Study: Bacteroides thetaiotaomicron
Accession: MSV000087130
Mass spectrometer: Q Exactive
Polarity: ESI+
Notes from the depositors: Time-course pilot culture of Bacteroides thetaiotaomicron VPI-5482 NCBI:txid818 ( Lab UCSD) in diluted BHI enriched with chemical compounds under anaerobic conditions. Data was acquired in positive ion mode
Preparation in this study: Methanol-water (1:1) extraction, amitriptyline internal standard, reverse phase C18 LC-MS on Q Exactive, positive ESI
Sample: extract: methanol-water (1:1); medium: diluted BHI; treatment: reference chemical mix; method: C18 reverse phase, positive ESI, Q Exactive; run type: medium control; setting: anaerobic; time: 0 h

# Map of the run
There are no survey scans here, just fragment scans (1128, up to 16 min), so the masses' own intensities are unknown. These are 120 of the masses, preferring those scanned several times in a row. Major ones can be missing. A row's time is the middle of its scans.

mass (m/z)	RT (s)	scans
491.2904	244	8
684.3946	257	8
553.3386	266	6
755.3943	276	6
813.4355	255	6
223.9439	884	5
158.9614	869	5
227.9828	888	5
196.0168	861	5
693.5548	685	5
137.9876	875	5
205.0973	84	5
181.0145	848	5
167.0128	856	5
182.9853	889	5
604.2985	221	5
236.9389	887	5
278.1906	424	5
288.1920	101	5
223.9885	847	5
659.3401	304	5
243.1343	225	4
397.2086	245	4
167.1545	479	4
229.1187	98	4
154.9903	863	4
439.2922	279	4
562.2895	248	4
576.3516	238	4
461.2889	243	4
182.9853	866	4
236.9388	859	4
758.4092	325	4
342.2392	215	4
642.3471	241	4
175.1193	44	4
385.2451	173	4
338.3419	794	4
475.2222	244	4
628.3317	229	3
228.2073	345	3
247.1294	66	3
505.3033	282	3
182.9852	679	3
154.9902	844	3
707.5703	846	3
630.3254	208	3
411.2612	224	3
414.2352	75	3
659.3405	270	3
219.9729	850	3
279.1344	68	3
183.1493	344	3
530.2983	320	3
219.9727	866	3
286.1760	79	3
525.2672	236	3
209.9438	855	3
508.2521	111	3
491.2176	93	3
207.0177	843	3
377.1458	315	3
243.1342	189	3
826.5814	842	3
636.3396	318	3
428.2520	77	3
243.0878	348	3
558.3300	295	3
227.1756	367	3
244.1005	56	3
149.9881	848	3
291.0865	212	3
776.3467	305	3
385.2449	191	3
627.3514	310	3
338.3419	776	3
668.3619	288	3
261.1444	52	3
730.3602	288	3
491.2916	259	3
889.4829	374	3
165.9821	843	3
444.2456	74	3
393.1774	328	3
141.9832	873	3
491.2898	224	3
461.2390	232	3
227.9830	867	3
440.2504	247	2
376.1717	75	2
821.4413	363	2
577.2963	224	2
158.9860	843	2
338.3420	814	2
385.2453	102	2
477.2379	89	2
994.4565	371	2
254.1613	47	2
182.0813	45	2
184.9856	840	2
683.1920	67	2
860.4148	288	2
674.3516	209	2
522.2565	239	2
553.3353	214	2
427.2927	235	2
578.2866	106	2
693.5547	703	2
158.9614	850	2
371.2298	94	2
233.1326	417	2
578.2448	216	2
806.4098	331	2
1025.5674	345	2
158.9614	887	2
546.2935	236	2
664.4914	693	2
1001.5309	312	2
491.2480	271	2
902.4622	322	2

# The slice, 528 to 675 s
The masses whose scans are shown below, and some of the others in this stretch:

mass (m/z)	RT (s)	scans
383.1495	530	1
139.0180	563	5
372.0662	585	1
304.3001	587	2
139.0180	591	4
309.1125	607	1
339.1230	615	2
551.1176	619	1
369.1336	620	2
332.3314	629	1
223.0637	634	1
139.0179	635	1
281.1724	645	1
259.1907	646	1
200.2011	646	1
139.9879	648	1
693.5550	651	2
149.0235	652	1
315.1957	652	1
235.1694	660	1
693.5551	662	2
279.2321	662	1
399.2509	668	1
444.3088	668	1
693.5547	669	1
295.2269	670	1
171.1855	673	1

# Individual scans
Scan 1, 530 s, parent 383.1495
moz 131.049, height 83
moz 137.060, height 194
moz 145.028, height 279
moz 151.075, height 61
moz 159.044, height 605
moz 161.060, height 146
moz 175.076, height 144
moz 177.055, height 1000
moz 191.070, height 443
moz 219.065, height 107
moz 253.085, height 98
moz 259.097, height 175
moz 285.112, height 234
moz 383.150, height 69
[M+H]+ of C22H22O6; a weak lead is COc1cc(C=CC(=O)CC(=O)C=Cc2ccc(OC)c(OC)c2)ccc1O or something close to it. Estimated probability 0.52.
Assigned peaks:
  131.049 C9H7O+
  137.060 C8H9O2+
  145.028 C9H5O2+
  151.075 C9H11O2+
  159.044 C10H7O2+
  161.060 C10H9O2+
  175.076 C11H11O2+
  177.055 C10H9O3+
  191.070 C11H11O3+
  219.065 C12H11O4+
  259.097 C15H15O4+
  285.112 C17H17O4+
  383.150 C22H23O6+ (precursor)
Candidates for C22H22O6 [M+H]+, with the chance of each:
  COc1cc(C=CC(=O)CC(=O)C=Cc2ccc(OC)c(OC)c2)ccc1O: 0.19
  COc1cc(C=CC(=O)CC(=O)C=Cc2cc(C)c(O)c(OC)c2)ccc1O: 0.17
  1,8-bis(4-hydroxy-3-methoxyphenyl)octa-1,6-diene-3,5-dione, COc1cc(C=CC(=O)CC(=O)C=CCc2ccc(O)c(OC)c2)ccc1O: 0.10
  COC1=CC(C=CC(=O)C=C(O)C=Cc2ccc(O)c(OC)c2)=CCC=C1O: 0.05
  COc1cc(C=CC(=O)CC(=O)C(C)=Cc2ccc(O)c(OC)c2)ccc1O (in silico): 0.03
  none of these: 0.46

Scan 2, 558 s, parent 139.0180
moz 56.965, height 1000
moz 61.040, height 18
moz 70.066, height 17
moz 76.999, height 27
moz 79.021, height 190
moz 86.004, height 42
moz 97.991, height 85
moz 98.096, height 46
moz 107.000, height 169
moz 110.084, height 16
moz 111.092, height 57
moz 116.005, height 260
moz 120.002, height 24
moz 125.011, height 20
Likely calcium adduct ion: CaC4H7N2O+. Estimated probability 0.92.

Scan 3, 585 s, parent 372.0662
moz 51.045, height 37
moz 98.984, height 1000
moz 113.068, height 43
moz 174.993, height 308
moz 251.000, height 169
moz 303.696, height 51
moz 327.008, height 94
Candidate ion formulas, none certain: C15H19NO6PS+, score 0.12. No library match.

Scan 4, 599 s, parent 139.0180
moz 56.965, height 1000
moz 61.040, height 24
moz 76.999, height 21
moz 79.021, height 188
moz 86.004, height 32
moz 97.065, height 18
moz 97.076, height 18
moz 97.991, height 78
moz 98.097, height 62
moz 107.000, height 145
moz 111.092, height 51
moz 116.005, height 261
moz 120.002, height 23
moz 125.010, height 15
Likely calcium adduct ion: CaC4H7N2O+. Estimated probability 0.92.

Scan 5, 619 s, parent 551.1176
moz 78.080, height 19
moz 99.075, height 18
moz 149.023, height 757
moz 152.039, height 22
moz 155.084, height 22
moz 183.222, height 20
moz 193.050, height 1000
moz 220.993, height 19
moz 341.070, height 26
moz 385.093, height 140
[M+H]+ of C28H22O12, probably O=C(O)c1ccc(C(=O)OCCOC(=O)c2ccc(C(=O)OCCOC(=O)c3ccc(C(=O)O)cc3)cc2)cc1. Estimated probability 0.74. Likely class: Carboxylic acids and derivatives.
Assigned peaks:
  149.023 C8H5O3+ (*C(=O)c1ccc(C(=O)O)cc1)
  193.050 C10H9O4+ (*CCOC(=O)c1ccc(C(=O)O)cc1)
  385.093 C20H17O8+ (*CCOC(=O)c1ccc(C(=O)OCCOC(=O)c2ccc(C(=O)O)cc2)cc1)
Candidates for C28H22O12 [M+H]+, with the chance of each:
  O=C(O)c1ccc(C(=O)OCCOC(=O)c2ccc(C(=O)OCCOC(=O)c3ccc(C(=O)O)cc3)cc2)cc1: 0.74
  none of these: 0.26

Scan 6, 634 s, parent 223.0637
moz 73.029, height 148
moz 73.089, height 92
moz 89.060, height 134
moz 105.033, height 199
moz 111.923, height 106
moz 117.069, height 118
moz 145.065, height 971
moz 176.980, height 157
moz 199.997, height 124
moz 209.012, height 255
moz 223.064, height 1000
Fragments with one fitting formula: 89.060 C4H9O2+, 73.029 C3H5O2+. No formula scored well. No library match.

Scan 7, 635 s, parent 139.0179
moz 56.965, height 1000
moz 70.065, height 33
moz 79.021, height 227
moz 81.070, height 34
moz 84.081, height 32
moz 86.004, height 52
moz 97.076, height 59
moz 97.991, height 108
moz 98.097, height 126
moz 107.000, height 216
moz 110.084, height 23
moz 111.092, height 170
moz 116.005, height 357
Likely calcium adduct ion: CaC4H7N2O+. Estimated probability 0.92.

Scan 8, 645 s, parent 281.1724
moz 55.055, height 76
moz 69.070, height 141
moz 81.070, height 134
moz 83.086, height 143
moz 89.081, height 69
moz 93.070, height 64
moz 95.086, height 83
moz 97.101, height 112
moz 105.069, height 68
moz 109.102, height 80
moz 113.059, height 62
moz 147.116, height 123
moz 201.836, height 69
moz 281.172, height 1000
[M+Na]+ of C14H26O4; probably Mono(2-ethylhexyl) adipate, CCCCC(CC)COC(=O)CCCCC(=O)O or a near isomer. Estimated probability 0.77. Likely class: Fatty Acyls. Another ion of the same compound would help confirm this.
Assigned peaks:
  55.055 C4H7+
  69.070 C5H9+
  81.070 C6H9+
  83.086 C6H11+
  93.070 C7H9+
  95.086 C7H11+
  97.101 C7H13+
  105.069 C8H9+
  109.102 C8H13+
  113.059 C6H9O2+
  147.116 C11H15+
  281.172 C14H26NaO4+ (precursor)

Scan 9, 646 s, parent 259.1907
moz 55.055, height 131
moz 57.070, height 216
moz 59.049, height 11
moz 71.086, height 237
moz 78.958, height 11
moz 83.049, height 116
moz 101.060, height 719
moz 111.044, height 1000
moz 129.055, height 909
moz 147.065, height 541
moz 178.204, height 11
Comes out with scan 8, and together they fit one molecule, C14H26O4, as [M+Na]+ there and [M+H]+ here. [M+H]+ of C14H26O4; probably Mono(2-ethylhexyl) adipate, CCCCC(CC)COC(=O)CCCCC(=O)O or a near isomer. Estimated probability 0.83. Likely class: Fatty Acyls.
Assigned peaks:
  55.055 C4H7+
  57.070 C4H9+
  71.086 C5H11+
  83.049 C5H7O+
  101.060 C5H9O2+
  111.044 C6H7O2+
  129.055 C6H9O3+
  147.065 C6H11O4+
Candidates for C14H26O4 [M+H]+, with the chance of each:
  Mono(2-ethylhexyl) adipate, CCCCC(CC)COC(=O)CCCCC(=O)O: 0.40
  Diisobutyl adipate, CC(C)COC(=O)CCCCC(=O)OCC(C)C: 0.04
  none of these: 0.56

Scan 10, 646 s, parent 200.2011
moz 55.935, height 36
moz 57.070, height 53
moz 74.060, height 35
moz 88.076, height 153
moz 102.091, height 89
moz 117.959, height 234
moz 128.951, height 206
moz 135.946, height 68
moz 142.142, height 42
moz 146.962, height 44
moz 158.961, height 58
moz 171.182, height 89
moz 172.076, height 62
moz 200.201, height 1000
Composition C12H26NO+; not identified further.

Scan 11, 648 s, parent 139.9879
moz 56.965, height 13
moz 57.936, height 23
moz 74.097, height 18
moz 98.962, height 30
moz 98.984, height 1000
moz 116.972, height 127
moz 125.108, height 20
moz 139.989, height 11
Likely inorganic or metal-containing ion. Estimated probability 0.80.

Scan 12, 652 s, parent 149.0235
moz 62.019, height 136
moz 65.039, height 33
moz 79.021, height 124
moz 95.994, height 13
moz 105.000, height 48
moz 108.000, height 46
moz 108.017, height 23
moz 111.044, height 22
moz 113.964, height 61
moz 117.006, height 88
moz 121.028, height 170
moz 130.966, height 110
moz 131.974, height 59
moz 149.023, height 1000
Composition C8H5O3+; not identified further. A better scan would help confirm this.

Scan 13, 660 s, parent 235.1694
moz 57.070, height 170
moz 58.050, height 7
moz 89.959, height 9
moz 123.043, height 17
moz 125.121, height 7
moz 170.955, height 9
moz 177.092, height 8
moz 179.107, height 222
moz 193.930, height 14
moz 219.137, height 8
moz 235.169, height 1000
[M+H]+ of C15H22O2, probably 3,5-Ditert-butyl-4-hydroxybenzaldehyde, CC(C)(C)c1cc(C=O)cc(C(C)(C)C)c1O. Estimated probability 0.88.
Assigned peaks:
  57.070 C4H9+ (*C(C)(C)C)
  123.043 C7H7O2+
  179.107 C11H15O2+ (*c1cc(C=O)cc(C(C)(C)C)c1O)
  235.169 C15H23O2+ (precursor)
Candidates for C15H22O2 [M+H]+, with the chance of each:
  3,5-Ditert-butyl-4-hydroxybenzaldehyde, CC(C)(C)c1cc(C=O)cc(C(C)(C)C)c1O: 0.88
  3,5-Di-tert-butylsalicylaldehyde, CC(C)(C)c1cc(C=O)c(O)c(C(C)(C)C)c1: 0.06
  none of these: 0.06

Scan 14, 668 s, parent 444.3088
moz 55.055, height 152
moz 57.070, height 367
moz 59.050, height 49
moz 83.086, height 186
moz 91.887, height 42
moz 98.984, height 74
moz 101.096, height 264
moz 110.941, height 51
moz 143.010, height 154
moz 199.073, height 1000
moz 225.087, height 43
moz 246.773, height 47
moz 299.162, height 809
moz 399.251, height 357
Likely formula C20H43O7P ([M+NH4]+, ion C20H47NO7P+). Estimated probability 0.88. Likely class: Organic phosphoric acids and derivatives.
Assigned peaks:
  55.055 C4H7+
  57.070 C4H9+
  59.050 C3H7O+
  83.086 C6H11+
  98.984 H4O4P+
  101.096 C6H13O+
  143.010 C2H8O5P+
  199.073 C6H16O5P+
  299.162 C12H28O6P+
  399.251 C18H40O7P+

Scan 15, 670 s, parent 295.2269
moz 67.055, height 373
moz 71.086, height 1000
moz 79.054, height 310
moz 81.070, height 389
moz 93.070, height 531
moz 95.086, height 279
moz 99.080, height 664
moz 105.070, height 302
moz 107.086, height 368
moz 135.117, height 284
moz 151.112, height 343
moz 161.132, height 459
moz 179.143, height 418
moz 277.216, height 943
Likely formula C18H30O3 ([M+H]+, ion C18H31O3+). Estimated probability 0.95. Likely class: Fatty Acyls.
Assigned peaks:
  67.055 C5H7+
  71.086 C5H11+
  79.054 C6H7+
  81.070 C6H9+
  93.070 C7H9+
  95.086 C7H11+
  99.080 C6H11O+
  105.070 C8H9+
  107.086 C8H11+
  135.117 C10H15+
  151.112 C10H15O+
  161.132 C12H17+
  179.143 C12H19O+
  277.216 C18H29O2+

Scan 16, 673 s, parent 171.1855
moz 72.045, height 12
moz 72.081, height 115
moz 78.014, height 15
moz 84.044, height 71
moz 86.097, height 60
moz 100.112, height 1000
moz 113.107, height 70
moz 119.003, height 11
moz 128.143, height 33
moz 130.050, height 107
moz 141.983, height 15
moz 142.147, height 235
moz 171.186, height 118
Likely formula C10H22N2 ([M+H]+, ion C10H23N2+). Estimated probability 0.81.
Assigned peaks:
  72.081 C4H10N+
  86.097 C5H12N+
  100.112 C6H14N+
  113.107 C6H13N2+
  171.186 C10H23N2+ (precursor)

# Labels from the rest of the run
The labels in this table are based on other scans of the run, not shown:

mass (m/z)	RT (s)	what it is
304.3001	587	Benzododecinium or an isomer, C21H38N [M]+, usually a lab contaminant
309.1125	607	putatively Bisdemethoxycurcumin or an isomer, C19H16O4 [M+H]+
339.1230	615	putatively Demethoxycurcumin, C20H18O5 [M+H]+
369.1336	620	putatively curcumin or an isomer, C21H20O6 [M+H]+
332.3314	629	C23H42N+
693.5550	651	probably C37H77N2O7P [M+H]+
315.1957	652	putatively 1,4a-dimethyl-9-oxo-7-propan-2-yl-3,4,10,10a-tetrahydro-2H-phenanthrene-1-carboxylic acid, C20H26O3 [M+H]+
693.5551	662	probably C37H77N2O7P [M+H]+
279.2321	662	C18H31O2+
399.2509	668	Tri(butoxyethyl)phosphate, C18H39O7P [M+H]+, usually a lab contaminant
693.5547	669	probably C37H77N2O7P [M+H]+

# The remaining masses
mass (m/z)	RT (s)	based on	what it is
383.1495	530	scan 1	tentatively COc1cc(C=CC(=O)CC(=O)C=Cc2ccc(OC)c(OC)c2)ccc1O or an isomer, C22H22O6 [M+H]+
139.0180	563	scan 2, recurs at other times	probably a calcium adduct ion (perhaps background, or a peak's tail)
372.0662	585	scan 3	unassigned
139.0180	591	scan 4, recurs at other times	probably a calcium adduct ion (perhaps background, or a peak's tail)
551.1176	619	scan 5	likely O=C(O)c1ccc(C(=O)OCCOC(=O)c2ccc(C(=O)OCCOC(=O)c3ccc(C(=O)O)cc3)cc2)cc1, C28H22O12 [M+H]+, usually a lab contaminant
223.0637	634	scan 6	unassigned
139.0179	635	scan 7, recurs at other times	probably a calcium adduct ion (perhaps background, or a peak's tail)
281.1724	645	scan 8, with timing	probably [M+Na]+ of the molecule that gives 259.1907 (likely Mono(2-ethylhexyl) adipate or an isomer), usually a lab contaminant
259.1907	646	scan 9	likely Mono(2-ethylhexyl) adipate or an isomer, C14H26O4 [M+H]+, usually a lab contaminant
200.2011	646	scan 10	probably C12H26NO+
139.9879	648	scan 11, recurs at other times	probably an inorganic or metal-containing ion (perhaps background, or a peak's tail)
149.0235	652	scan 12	probably C8H5O3+
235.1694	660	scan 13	likely 3,5-Ditert-butyl-4-hydroxybenzaldehyde, C15H22O2 [M+H]+, usually a lab contaminant
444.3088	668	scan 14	probably C20H43O7P [M+NH4]+
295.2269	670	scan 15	probably C18H30O3 [M+H]+
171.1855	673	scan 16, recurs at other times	probably C10H22N2 [M+H]+ (perhaps background, or a peak's tail)

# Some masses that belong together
- At 646 s, 2 masses probably come from one molecule, likely Mono(2-ethylhexyl) adipate or an isomer (C14H26O4), usually a lab contaminant: 259.1907 [M+H]+ and 281.1724 [M+Na]+.